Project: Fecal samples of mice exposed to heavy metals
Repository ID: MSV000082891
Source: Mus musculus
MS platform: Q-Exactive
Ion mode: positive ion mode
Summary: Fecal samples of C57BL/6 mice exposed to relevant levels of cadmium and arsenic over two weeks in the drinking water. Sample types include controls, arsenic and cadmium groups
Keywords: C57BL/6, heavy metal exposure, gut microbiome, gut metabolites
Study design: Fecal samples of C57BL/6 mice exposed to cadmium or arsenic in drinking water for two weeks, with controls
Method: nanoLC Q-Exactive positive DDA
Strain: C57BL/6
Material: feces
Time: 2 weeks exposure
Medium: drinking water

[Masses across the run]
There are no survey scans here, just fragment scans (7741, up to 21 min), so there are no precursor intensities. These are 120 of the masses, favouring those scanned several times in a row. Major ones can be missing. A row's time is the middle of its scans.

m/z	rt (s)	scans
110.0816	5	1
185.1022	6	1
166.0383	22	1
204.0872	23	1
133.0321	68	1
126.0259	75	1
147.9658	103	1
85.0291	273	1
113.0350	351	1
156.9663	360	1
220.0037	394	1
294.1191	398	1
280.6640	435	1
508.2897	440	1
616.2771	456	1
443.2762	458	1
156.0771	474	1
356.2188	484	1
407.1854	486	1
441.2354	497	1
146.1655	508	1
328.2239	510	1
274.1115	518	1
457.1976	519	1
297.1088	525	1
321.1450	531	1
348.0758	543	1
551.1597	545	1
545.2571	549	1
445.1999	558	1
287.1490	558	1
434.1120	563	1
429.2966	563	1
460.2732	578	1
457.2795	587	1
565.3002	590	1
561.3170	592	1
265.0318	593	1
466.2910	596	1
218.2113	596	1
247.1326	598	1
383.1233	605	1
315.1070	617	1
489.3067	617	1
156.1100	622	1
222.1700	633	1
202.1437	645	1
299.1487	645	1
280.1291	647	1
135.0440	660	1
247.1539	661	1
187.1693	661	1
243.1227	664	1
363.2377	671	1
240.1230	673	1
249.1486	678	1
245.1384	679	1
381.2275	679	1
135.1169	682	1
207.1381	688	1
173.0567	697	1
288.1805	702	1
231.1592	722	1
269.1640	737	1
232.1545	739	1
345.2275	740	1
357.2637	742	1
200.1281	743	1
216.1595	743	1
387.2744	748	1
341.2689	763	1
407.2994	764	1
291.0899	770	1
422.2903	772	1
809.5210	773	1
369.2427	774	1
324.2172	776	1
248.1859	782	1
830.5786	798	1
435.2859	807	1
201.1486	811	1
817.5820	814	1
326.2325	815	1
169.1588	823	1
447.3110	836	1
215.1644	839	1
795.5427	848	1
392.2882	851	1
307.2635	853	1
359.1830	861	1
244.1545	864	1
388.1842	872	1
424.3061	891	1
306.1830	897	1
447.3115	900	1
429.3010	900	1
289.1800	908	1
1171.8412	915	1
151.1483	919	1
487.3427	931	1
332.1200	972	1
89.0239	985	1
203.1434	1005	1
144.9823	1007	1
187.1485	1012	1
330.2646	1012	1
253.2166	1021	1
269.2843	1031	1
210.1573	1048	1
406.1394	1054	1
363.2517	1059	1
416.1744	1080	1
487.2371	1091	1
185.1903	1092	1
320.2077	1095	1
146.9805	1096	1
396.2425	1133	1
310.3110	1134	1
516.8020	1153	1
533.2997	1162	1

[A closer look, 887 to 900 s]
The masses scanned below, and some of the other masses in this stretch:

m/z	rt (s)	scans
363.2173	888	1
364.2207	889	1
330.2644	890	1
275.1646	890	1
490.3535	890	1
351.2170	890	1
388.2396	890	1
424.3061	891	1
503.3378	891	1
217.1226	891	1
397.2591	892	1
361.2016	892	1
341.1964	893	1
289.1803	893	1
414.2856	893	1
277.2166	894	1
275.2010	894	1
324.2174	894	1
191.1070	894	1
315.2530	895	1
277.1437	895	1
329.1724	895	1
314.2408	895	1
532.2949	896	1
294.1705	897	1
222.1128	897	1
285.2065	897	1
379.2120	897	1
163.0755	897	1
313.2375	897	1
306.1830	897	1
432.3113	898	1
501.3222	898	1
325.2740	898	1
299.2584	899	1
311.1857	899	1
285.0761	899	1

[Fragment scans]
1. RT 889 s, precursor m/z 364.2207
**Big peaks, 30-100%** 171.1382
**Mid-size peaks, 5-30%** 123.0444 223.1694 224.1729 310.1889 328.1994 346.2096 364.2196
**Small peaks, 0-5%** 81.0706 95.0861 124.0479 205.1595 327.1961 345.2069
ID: Likely formula C21H30O5 ([M+H]+, ion C21H31O5+). What was isolated is the M+1 isotope of that ion. Confidence 0.85.

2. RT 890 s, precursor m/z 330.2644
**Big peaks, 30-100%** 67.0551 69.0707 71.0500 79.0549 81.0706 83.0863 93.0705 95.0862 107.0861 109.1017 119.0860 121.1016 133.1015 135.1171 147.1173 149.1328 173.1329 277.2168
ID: Likely formula C18H32O4 ([M+NH4]+, ion C18H36NO4+). Confidence 0.93.
Fragment ions:
  67.0551 C5H7+
  69.0707 C5H9+
  71.0500 C4H7O+
  79.0549 C6H7+
  81.0706 C6H9+
  83.0863 C6H11+
  93.0705 C7H9+
  95.0862 C7H11+
  107.0861 C8H11+
  109.1017 C8H13+
  119.0860 C9H11+
  121.1016 C9H13+
  133.1015 C10H13+
  135.1171 C10H15+
  147.1173 C11H15+
  149.1328 C11H17+
  173.1329 C13H17+
  277.2168 C18H29O2+ (2 H2O + NH3 lost)

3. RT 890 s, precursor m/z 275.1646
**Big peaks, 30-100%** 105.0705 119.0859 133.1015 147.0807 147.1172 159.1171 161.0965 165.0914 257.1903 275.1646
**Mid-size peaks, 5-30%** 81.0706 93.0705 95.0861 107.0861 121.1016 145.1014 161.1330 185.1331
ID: Ion formula C17H23O3+; adduct and structure open. Confidence 0.98.
Fragment ions:
  81.0706 C6H9+
  93.0705 C7H9+
  95.0861 C7H11+
  105.0705 C8H9+
  107.0861 C8H11+
  119.0859 C9H11+
  121.1016 C9H13+
  133.1015 C10H13+
  145.1014 C11H13+
  147.0807 C10H11O+
  147.1172 C11H15+
  159.1171 C12H15+
  161.0965 C11H13O+
  161.1330 C12H17+
  165.0914 C10H13O2+
  185.1331 C14H17+ (C3H6O3 lost)
  275.1646 C17H23O3+ (precursor)

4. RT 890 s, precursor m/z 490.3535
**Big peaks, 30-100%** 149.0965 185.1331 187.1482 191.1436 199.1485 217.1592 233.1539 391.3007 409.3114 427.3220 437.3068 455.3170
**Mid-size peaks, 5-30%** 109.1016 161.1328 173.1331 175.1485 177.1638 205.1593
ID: Ion formula C29H48NO5+; adduct and structure open. Confidence 0.97.
Fragment ions:
  109.1016 C8H13+
  149.0965 C10H13O+
  161.1328 C12H17+
  173.1331 C13H17+
  175.1485 C13H19+
  177.1638 C13H21+
  185.1331 C14H17+
  187.1482 C14H19+
  191.1436 C13H19O+
  199.1485 C15H19+
  205.1593 C14H21O+
  217.1592 C15H21O+
  233.1539 C15H21O2+
  391.3007 C28H39O+
  409.3114 C28H41O2+
  427.3220 C28H43O3+ (CH5NO2 lost)
  437.3068 C29H41O3+ (2 H2O + NH3 lost)
  455.3170 C29H43O4+ (H2O + NH3 lost)

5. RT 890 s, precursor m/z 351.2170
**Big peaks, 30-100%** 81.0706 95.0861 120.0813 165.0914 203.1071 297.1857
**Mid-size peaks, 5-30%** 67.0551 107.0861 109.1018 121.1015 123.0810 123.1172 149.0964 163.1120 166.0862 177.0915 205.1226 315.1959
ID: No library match. No confident formula. Neutral losses: 2 H2O to 315.1959, 3 H2O to 297.1857. Fragments with one fitting formula: 123.1172 C9H15+, 121.1015 C9H13+, 120.0813 C8H10N+, 109.1018 C8H13+, 107.0861 C8H11+, 95.0861 C7H11+, 81.0706 C6H9+, 67.0551 C5H7+.

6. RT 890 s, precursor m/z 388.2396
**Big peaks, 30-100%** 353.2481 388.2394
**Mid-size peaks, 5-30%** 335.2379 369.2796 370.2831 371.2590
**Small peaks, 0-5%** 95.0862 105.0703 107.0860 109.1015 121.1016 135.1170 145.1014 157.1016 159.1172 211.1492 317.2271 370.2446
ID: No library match. No confident formula. Fragments with one fitting formula: 159.1172 C12H15+, 157.1016 C12H13+, 145.1014 C11H13+, 135.1170 C10H15+, 121.1016 C9H13+, 109.1015 C8H13+, 107.0860 C8H11+, 105.0703 C8H9+, 95.0862 C7H11+.

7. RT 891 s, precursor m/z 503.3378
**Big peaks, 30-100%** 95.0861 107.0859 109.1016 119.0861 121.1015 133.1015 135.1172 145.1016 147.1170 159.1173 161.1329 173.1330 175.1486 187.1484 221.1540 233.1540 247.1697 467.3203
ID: C30H46O6, [M+H]+: ilexgeninA or an isomer (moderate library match). CC1CCC2(C(=O)O)CCC3(C)C(=CCC4C5(C)CCC(O)C(C)(C(=O)O)C5CCC43C)C2C1(C)O.
Fragment ions:
  95.0861 C7H11+
  107.0859 C8H11+
  109.1016 C8H13+
  119.0861 C9H11+
  121.1015 C9H13+
  133.1015 C10H13+
  135.1172 C10H15+
  145.1016 C11H13+
  147.1170 C11H15+
  159.1173 C12H15+
  161.1329 C12H17+
  173.1330 C13H17+
  175.1486 C13H19+
  187.1484 C14H19+
  221.1540 C14H21O2+
  247.1697 C16H23O2+
  467.3203 C30H43O4+ (2 H2O lost)

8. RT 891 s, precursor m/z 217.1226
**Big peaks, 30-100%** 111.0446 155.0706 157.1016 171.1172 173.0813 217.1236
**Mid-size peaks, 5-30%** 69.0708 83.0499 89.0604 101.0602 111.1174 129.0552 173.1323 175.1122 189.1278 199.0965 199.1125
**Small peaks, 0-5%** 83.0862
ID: Ion formula C14H17O2+; adduct and structure open. Confidence 0.97.
Fragment ions:
  69.0708 C5H9+
  83.0499 C5H7O+
  83.0862 C6H11+
  101.0602 C5H9O2+
  111.0446 C6H7O2+
  157.1016 C12H13+ (C2H4O2 lost)
  171.1172 C13H15+ (CH2O2 lost)
  173.1323 C13H17+ (CO2 lost)
  175.1122 C12H15O+ (C2H2O lost)
  189.1278 C13H17O+ (CO lost)
  199.1125 C14H15O+ (H2O lost)
  217.1236 C14H17O2+ (precursor)

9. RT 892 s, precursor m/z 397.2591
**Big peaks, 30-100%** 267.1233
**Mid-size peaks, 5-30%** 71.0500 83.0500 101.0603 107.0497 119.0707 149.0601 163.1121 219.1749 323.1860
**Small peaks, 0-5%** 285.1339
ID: [M+H]+ of C22H36O6, probably CC(C)(C)c1cc(CCC(=O)OCC(CO)(CO)CO)cc(C(C)(C)C)c1O. Confidence 0.71. Likely class: Fatty Acyls.
Fragment ions:
  71.0500 C4H7O+
  83.0500 C5H7O+
  101.0603 C5H9O2+
  107.0497 C7H7O+ hydroxybenzyl
  119.0707 C5H11O3+ from *CC(CO)(CO)CO
  149.0601 C9H9O2+
  163.1121 C11H15O+
  219.1749 C15H23O+ from *Cc1cc(C(C)(C)C)c(O)c(C(C)(C)C)c1
  267.1233 C14H19O5+
  285.1339 C14H21O6+
  323.1860 C18H27O5+ (C4H10O lost)
Possible structures for C22H36O6 [M+H]+ (probability):
  CC(C)(C)c1cc(CCC(=O)OCC(CO)(CO)CO)cc(C(C)(C)C)c1O 0.71
  CC(C)(C)c1cc(CCC(=O)C(O)C(CO)(CO)CO)cc(C(C)(C)C)c1O 0.03
  something else 0.26

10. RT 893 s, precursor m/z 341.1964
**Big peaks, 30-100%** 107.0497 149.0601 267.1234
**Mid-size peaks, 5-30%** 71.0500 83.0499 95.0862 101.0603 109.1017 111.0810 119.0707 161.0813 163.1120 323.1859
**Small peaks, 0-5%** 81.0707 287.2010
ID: Ion formula C18H29O6+; adduct and structure open. Confidence 1.00. Likely class: Benzene and substituted derivatives.
Fragment ions:
  71.0500 C4H7O+
  81.0707 C6H9+
  83.0499 C5H7O+
  95.0862 C7H11+
  101.0603 C5H9O2+
  107.0497 C7H7O+
  109.1017 C8H13+
  111.0810 C7H11O+
  119.0707 C5H11O3+
  149.0601 C9H9O2+
  161.0813 C7H13O4+
  163.1120 C11H15O+
  267.1234 C14H19O5+ (C4H10O lost)
  323.1859 C18H27O5+ (H2O lost)

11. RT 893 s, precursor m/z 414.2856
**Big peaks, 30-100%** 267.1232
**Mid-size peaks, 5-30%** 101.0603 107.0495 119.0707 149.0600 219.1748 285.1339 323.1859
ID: Elutes with scan 9, and together they fit one molecule, C22H36O6, as [M+H]+ there and [M+NH4]+ here. That would make the ion C22H40NO6+.

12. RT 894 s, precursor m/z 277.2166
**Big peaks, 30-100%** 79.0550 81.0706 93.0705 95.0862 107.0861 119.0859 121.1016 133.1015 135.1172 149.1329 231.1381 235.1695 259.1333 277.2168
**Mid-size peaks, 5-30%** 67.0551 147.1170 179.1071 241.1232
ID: Ion formula C18H29O2+; adduct and structure open. Confidence 1.00.
Fragment ions:
  67.0551 C5H7+
  79.0550 C6H7+
  81.0706 C6H9+
  93.0705 C7H9+
  95.0862 C7H11+
  107.0861 C8H11+
  119.0859 C9H11+
  121.1016 C9H13+
  133.1015 C10H13+
  135.1172 C10H15+
  147.1170 C11H15+
  149.1329 C11H17+
  179.1071 C11H15O2+ (C7H14 lost)
  235.1695 C15H23O2+ (C3H6 lost)
  277.2168 C18H29O2+ (precursor)

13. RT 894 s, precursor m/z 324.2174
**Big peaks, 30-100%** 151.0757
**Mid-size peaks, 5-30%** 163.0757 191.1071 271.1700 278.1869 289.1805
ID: Likely formula C18H26O4 ([M+NH4]+, ion C18H30NO4+). Confidence 0.99.
Fragment ions:
  151.0757 C9H11O2+
  163.0757 C10H11O2+
  191.1071 C12H15O2+
  271.1700 C18H23O2+ (2 H2O + NH3 lost)
  289.1805 C18H25O3+ (H2O + NH3 lost)
Possible structures for C18H26O4 [M+NH4]+ (probability):
  5'-Carboxy-gamma-chromanol, Cc1c(O)cc2c(c1C)OC(C)(CCCC(C)C(=O)O)CC2 0.49
  something else 0.51

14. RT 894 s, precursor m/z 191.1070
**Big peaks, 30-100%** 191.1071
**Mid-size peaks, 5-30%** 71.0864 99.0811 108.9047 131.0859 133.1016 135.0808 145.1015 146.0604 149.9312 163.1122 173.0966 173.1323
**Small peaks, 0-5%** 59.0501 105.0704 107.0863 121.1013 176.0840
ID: Likely formula C12H14O2 ([M+H]+, ion C12H15O2+). Confidence 0.75.
Fragment ions:
  59.0501 C3H7O+
  71.0864 C5H11+
  99.0811 C6H11O+ (C6H4O lost)
  105.0704 C8H9+ (C4H6O2 lost)
  107.0863 C8H11+ (C4H4O2 lost)
  121.1013 C9H13+ (C3H2O2 lost)
  131.0859 C10H11+ (C2H4O2 lost)
  133.1016 C10H13+ (C2H2O2 lost)
  135.0808 C9H11O+ (C3H4O lost)
  145.1015 C11H13+ (CH2O2 lost)
  163.1122 C11H15O+ (CO lost)
  173.0966 C12H13O+ (H2O lost)
  176.0840 C11H12O2+•
  191.1071 C12H15O2+ (precursor)
Possible structures for C12H14O2 [M+H]+ (probability):
  Ligustilide, CCCC=C1OC(=O)C2=C1CCC=C2 0.27
  2-methylidene-6-oxatetracyclo[6.4.0.01,5.03,8]dodecan-7-one, C=C1C2CC3OC(=O)C24CCCCC134 0.06
  something else 0.67

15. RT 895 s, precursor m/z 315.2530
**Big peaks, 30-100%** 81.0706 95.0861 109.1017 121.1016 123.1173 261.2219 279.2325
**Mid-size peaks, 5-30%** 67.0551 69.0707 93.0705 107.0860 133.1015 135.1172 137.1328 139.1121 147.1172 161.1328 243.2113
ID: Likely formula C18H34O4 ([M+H]+, ion C18H35O4+). Confidence 0.81.
Fragment ions:
  67.0551 C5H7+
  69.0707 C5H9+
  81.0706 C6H9+
  93.0705 C7H9+
  95.0861 C7H11+
  107.0860 C8H11+
  109.1017 C8H13+
  121.1016 C9H13+
  123.1173 C9H15+
  133.1015 C10H13+
  135.1172 C10H15+
  137.1328 C10H17+
  139.1121 C9H15O+
  147.1172 C11H15+
  161.1328 C12H17+
  243.2113 C18H27+
  261.2219 C18H29O+ (3 H2O lost)
  279.2325 C18H31O2+ (2 H2O lost)
Possible structures for C18H34O4 [M+H]+ (probability):
  18-hydroxy-(9,10)-epoxy-octadecanoate, O=C(O)CCCCCCCC1OC1CCCCCCCCO 0.10
  something else 0.90

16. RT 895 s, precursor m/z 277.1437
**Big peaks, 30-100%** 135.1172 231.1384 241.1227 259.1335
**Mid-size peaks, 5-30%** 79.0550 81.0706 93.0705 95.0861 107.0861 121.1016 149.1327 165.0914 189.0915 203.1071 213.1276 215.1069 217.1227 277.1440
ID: Ion formula C16H21O4+; adduct and structure open. Confidence 0.99.
Fragment ions:
  79.0550 C6H7+
  81.0706 C6H9+
  93.0705 C7H9+
  95.0861 C7H11+
  107.0861 C8H11+
  121.1016 C9H13+
  135.1172 C10H15+
  149.1327 C11H17+
  165.0914 C10H13O2+
  189.0915 C12H13O2+ (C4H8O2 lost)
  203.1071 C13H15O2+ (C3H6O2 lost)
  213.1276 C15H17O+ (CH2O2 + H2O lost)
  215.1069 C14H15O2+ (C2H6O2 lost)
  217.1227 C14H17O2+ (C2H4O2 lost)
  231.1384 C15H19O2+ (CH2O2 lost)
  241.1227 C16H17O2+ (2 H2O lost)
  259.1335 C16H19O3+ (H2O lost)
  277.1440 C16H21O4+ (precursor)

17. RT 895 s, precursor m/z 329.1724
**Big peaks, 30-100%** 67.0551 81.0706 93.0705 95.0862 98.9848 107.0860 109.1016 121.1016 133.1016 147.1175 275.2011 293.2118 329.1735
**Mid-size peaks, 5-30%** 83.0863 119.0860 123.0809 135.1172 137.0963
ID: Elutes with scan 13, and together they fit one molecule, C18H26O4, as [M+NH4]+ there and [M+Na]+ here. The ion is then C18H26NaO4+.
Fragment ions:
  67.0551 C5H7+
  81.0706 C6H9+
  83.0863 C6H11+
  93.0705 C7H9+
  95.0862 C7H11+
  107.0860 C8H11+
  109.1016 C8H13+
  119.0860 C9H11+
  121.1016 C9H13+
  123.0809 C8H11O+
  133.1016 C10H13+
  135.1172 C10H15+
  137.0963 C9H13O+
  147.1175 C11H15+
  329.1735 C18H26NaO4+ (precursor)

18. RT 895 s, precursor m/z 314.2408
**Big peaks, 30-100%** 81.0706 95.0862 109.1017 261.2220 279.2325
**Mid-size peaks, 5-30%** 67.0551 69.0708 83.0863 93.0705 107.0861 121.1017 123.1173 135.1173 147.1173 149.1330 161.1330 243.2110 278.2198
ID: Best ion formula, uncertain: C18H33O4+. What was isolated is the M+1 isotope of that ion. Confidence 0.62.

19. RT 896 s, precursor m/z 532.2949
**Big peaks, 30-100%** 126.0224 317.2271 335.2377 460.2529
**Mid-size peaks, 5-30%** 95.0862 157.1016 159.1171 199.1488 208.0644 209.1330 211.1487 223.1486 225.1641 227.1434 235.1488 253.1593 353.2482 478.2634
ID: Likely formula C26H45NO8S ([M+H]+, ion C26H46NO8S+). Confidence 0.97.
Fragment ions:
  95.0862 C7H11+
  126.0224 C2H8NO3S+
  157.1016 C12H13+
  159.1171 C12H15+
  199.1488 C15H19+
  208.0644 C7H14NO4S+
  209.1330 C16H17+
  211.1487 C16H19+
  223.1486 C17H19+
  225.1641 C17H21+
  227.1434 C16H19O+
  235.1488 C18H19+
  253.1593 C18H21O+
  317.2271 C24H29+
  335.2377 C24H31O+
  353.2482 C24H33O2+
  460.2529 C26H38NO4S+
  478.2634 C26H40NO5S+ (3 H2O lost)
Possible structures for C26H45NO8S [M+H]+ (probability):
  CC(CCC(=O)NCCS(=O)(=O)O)C1CCC2(O)C3C(O)CC4CC(O)CC(O)C4(C)C3CCC12C 0.04
  CC(CCC(=O)NCCS(=O)(=O)O)C1CCC2C3C(O)C(O)C4CC(O)CCC4(C)C3CC(O)C12C (in silico) 0.03
  CC(CCC(=O)NCCS(=O)(=O)O)C1CCC2C3C(O)CC4CC(O)CC(O)C4(C)C3CC(O)C12C (in silico) 0.03
  something else 0.90

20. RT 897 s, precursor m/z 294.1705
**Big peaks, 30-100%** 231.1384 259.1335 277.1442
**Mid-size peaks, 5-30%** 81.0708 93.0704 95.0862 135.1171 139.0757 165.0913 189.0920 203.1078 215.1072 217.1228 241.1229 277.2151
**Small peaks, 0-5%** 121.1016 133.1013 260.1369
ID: Likely formula C16H20O4 ([M+NH4]+, ion C16H24NO4+). Confidence 0.98.
Fragment ions:
  81.0708 C6H9+
  93.0704 C7H9+
  95.0862 C7H11+
  121.1016 C9H13+
  133.1013 C10H13+
  135.1171 C10H15+
  139.0757 C8H11O2+
  165.0913 C10H13O2+
  189.0920 C12H13O2+
  203.1078 C13H15O2+ (C3H9NO2 lost)
  215.1072 C14H15O2+
  217.1228 C14H17O2+ (C2H7NO2 lost)
  231.1384 C15H19O2+ (CH5NO2 lost)
  241.1229 C16H17O2+ (2 H2O + NH3 lost)
  259.1335 C16H19O3+ (H2O + NH3 lost)
  277.1442 C16H21O4+ (NH3 lost)
Possible structures for C16H20O4 [M+NH4]+ (probability):
  CC1=C(C)C(=O)C(CCC2(C)CCC(=O)O2)=C(C)C1=O 0.26
  something else 0.74

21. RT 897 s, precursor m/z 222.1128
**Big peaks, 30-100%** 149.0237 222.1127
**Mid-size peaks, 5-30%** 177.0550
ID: Ion formula C12H16NO3+; adduct and structure open. Confidence 0.99.
Fragment ions:
  149.0237 C8H5O3+ (C4H11N lost)
  177.0550 C10H9O3+ (C2H7N lost)
  222.1127 C12H16NO3+ (precursor)

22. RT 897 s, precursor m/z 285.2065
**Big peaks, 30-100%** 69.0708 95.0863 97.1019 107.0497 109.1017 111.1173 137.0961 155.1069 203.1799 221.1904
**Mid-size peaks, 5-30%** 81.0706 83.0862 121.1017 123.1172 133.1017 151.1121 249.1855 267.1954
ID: Ion formula C16H29O4+; adduct and structure open. Confidence 0.99.
Fragment ions:
  69.0708 C5H9+
  81.0706 C6H9+
  83.0862 C6H11+
  95.0863 C7H11+
  97.1019 C7H13+
  107.0497 C7H7O+
  109.1017 C8H13+
  111.1173 C8H15+
  121.1017 C9H13+
  123.1172 C9H15+
  133.1017 C10H13+
  137.0961 C9H13O+
  151.1121 C10H15O+
  155.1069 C9H15O2+
  203.1799 C15H23+
  221.1904 C15H25O+ (CH2O2 + H2O lost)
  249.1855 C16H25O2+ (2 H2O lost)
  267.1954 C16H27O3+ (H2O lost)

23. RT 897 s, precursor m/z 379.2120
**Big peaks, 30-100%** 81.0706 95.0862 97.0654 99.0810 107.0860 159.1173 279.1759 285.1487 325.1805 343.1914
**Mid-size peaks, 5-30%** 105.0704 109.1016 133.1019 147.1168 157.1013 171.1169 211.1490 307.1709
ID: Likely formula C21H30O6 ([M+H]+, ion C21H31O6+). Confidence 0.81.
Fragment ions:
  81.0706 C6H9+
  95.0862 C7H11+
  97.0654 C6H9O+
  99.0810 C6H11O+
  105.0704 C8H9+
  107.0860 C8H11+
  109.1016 C8H13+
  133.1019 C10H13+
  147.1168 C11H15+
  157.1013 C12H13+
  159.1173 C12H15+
  171.1169 C13H15+
  211.1490 C16H19+
  279.1759 C20H23O+
  285.1487 C18H21O3+
  307.1709 C21H23O2+
  325.1805 C21H25O3+ (3 H2O lost)
  343.1914 C21H27O4+ (2 H2O lost)

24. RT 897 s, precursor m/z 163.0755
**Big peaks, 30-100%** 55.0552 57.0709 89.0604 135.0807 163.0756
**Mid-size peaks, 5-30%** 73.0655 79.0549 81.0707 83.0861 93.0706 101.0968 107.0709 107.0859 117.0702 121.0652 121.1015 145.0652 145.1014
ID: Ion formula C10H11O2+; adduct and structure open.

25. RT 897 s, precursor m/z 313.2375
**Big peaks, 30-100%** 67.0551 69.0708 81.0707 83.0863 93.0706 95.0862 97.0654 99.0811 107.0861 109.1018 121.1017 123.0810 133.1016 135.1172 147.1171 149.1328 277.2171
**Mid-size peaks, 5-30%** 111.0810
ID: Tentatively the lipid FA 18:1;O3 (C18H34O5, [M+H-H2O]+). Confidence 0.51.
Fragment ions:
  67.0551 C5H7+
  69.0708 C5H9+
  81.0707 C6H9+
  83.0863 C6H11+
  93.0706 C7H9+
  95.0862 C7H11+
  97.0654 C6H9O+
  99.0811 C6H11O+
  107.0861 C8H11+
  109.1018 C8H13+
  111.0810 C7H11O+
  121.1017 C9H13+
  123.0810 C8H11O+
  133.1016 C10H13+
  135.1172 C10H15+
  147.1171 C11H15+
  149.1328 C11H17+
  277.2171 C18H29O2+ (2 H2O lost)

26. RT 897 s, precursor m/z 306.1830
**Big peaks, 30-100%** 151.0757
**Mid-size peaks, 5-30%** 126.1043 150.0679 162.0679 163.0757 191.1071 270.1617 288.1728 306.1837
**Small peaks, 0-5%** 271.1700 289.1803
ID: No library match. Candidate ion formulas, none certain: C16H24N3O3+, score 0.55. Top candidate: [M+H]+ of C16H23N3O3. If C16H24N3O3+: fragments: 288.1728 C16H22N3O2+, 270.1617 C16H20N3O+, 191.1071 C12H15O2+, 163.0757 C10H11O2+, 151.0757 C9H11O2+.

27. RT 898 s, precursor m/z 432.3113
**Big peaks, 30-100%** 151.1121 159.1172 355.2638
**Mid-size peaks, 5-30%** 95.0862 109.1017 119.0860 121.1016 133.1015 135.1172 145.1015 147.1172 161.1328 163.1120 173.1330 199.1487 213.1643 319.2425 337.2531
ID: Ion formula C26H42NO4+; adduct and structure open. Confidence 0.97. Likely class: Steroids and steroid derivatives.
Fragment ions:
  95.0862 C7H11+
  109.1017 C8H13+
  119.0860 C9H11+
  121.1016 C9H13+
  133.1015 C10H13+
  135.1172 C10H15+
  145.1015 C11H13+
  147.1172 C11H15+
  151.1121 C10H15O+
  159.1172 C12H15+
  161.1328 C12H17+
  163.1120 C11H15O+
  173.1330 C13H17+
  199.1487 C15H19+
  213.1643 C16H21+
  319.2425 C24H31+
  337.2531 C24H33O+
  355.2638 C24H35O2+ (C2H7NO2 lost)

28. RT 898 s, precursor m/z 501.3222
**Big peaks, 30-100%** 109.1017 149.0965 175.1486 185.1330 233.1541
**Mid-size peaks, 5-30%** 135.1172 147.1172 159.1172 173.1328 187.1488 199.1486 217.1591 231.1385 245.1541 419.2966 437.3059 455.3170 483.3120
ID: Ion formula C30H45O6+; adduct and structure open. Confidence 1.00.
Fragment ions:
  109.1017 C8H13+
  135.1172 C10H15+
  147.1172 C11H15+
  149.0965 C10H13O+
  159.1172 C12H15+
  173.1328 C13H17+
  175.1486 C13H19+
  185.1330 C14H17+
  187.1488 C14H19+
  199.1486 C15H19+
  217.1591 C15H21O+
  231.1385 C15H19O2+
  233.1541 C15H21O2+
  245.1541 C16H21O2+
  419.2966 C29H39O2+
  437.3059 C29H41O3+ (CH2O2 + H2O lost)
  455.3170 C29H43O4+ (CH2O2 lost)
  483.3120 C30H43O5+ (H2O lost)

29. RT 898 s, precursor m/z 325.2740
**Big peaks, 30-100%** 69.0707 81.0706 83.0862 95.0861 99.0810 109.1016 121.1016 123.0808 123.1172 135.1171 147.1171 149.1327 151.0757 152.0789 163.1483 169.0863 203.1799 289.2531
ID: Likely formula C20H36O3 ([M+H]+, ion C20H37O3+). Confidence 0.84.
Fragment ions:
  69.0707 C5H9+
  81.0706 C6H9+
  83.0862 C6H11+
  95.0861 C7H11+
  99.0810 C6H11O+
  109.1016 C8H13+
  121.1016 C9H13+
  123.0808 C8H11O+
  123.1172 C9H15+
  135.1171 C10H15+
  147.1171 C11H15+
  149.1327 C11H17+
  151.0757 C9H11O2+
  163.1483 C12H19+
  169.0863 C9H13O3+
  289.2531 C20H33O+ (2 H2O lost)

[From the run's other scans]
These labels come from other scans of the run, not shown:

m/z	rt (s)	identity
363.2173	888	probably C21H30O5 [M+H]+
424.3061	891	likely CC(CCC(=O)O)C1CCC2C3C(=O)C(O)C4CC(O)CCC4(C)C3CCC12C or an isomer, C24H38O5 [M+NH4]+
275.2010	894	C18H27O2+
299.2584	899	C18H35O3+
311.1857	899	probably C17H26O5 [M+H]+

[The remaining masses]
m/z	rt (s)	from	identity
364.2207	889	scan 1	perhaps an isotope peak of C21H31O5+
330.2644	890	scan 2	probably C18H32O4 [M+NH4]+
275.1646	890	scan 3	C17H23O3+
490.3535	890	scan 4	C29H48NO5+
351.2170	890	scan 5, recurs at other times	not assigned (perhaps background, or a peak's tail)
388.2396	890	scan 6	not assigned
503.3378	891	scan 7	tentatively ilexgeninA or an isomer, C30H46O6 [M+H]+
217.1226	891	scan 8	C14H17O2+
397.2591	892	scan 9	likely CC(C)(C)c1cc(CCC(=O)OCC(CO)(CO)CO)cc(C(C)(C)C)c1O, C22H36O6 [M+H]+, usually a lab contaminant
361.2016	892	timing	probably [M+H-H2O]+ of the molecule that gives 379.2120 (C21H30O6)
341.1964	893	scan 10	C18H29O6+
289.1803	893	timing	probably [M+H-H2O]+ of the molecule that gives 324.2174 (C18H26O4)
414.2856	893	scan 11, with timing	probably [M+NH4]+ of the molecule that gives 397.2591 (C22H36O6), usually a lab contaminant
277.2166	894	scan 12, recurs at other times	C18H29O2+ (perhaps background, or a peak's tail)
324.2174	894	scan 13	probably C18H26O4 [M+NH4]+
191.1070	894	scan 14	probably C12H14O2 [M+H]+
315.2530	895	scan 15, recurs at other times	probably C18H34O4 [M+H]+ (perhaps background, or a peak's tail)
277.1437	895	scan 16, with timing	probably [M+H]+ of the molecule that gives 294.1705 (C16H20O4)
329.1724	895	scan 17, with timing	probably [M+Na]+ of the molecule that gives 324.2174 (C18H26O4)
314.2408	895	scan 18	perhaps an isotope peak of C18H33O4+
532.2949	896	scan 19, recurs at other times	probably C26H45NO8S [M+H]+ (perhaps background, or a peak's tail)
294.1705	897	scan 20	probably C16H20O4 [M+NH4]+
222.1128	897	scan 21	C12H16NO3+
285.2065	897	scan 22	C16H29O4+
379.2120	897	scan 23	probably C21H30O6 [M+H]+
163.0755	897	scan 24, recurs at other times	probably C10H11O2+ (perhaps background, or a peak's tail)
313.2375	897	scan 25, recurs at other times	tentatively FA 18:1;O3, C18H34O5 [M+H-H2O]+ (perhaps background, or a peak's tail)
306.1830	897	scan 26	not assigned
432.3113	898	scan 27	C26H42NO4+
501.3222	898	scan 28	C30H45O6+
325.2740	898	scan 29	probably C20H36O3 [M+H]+
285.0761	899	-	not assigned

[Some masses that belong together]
- At 892 s, 2 masses probably come from one molecule, likely CC(C)(C)c1cc(CCC(=O)OCC(CO)(CO)CO)cc(C(C)(C)C)c1O (C22H36O6), usually a lab contaminant: 397.2591 [M+H]+ and 414.2856 [M+NH4]+.
- At 894 s, 3 masses probably come from one molecule, C18H26O4: 324.2174 [M+NH4]+, 329.1724 [M+Na]+ and 289.1803 [M+H-H2O]+.
- At 897 s, 2 masses probably come from one molecule, C16H20O4: 294.1705 [M+NH4]+ and 277.1437 [M+H]+.
- At 897 s, 2 masses probably come from one molecule, C21H30O6: 379.2120 [M+H]+ and 361.2016 [M+H-H2O]+.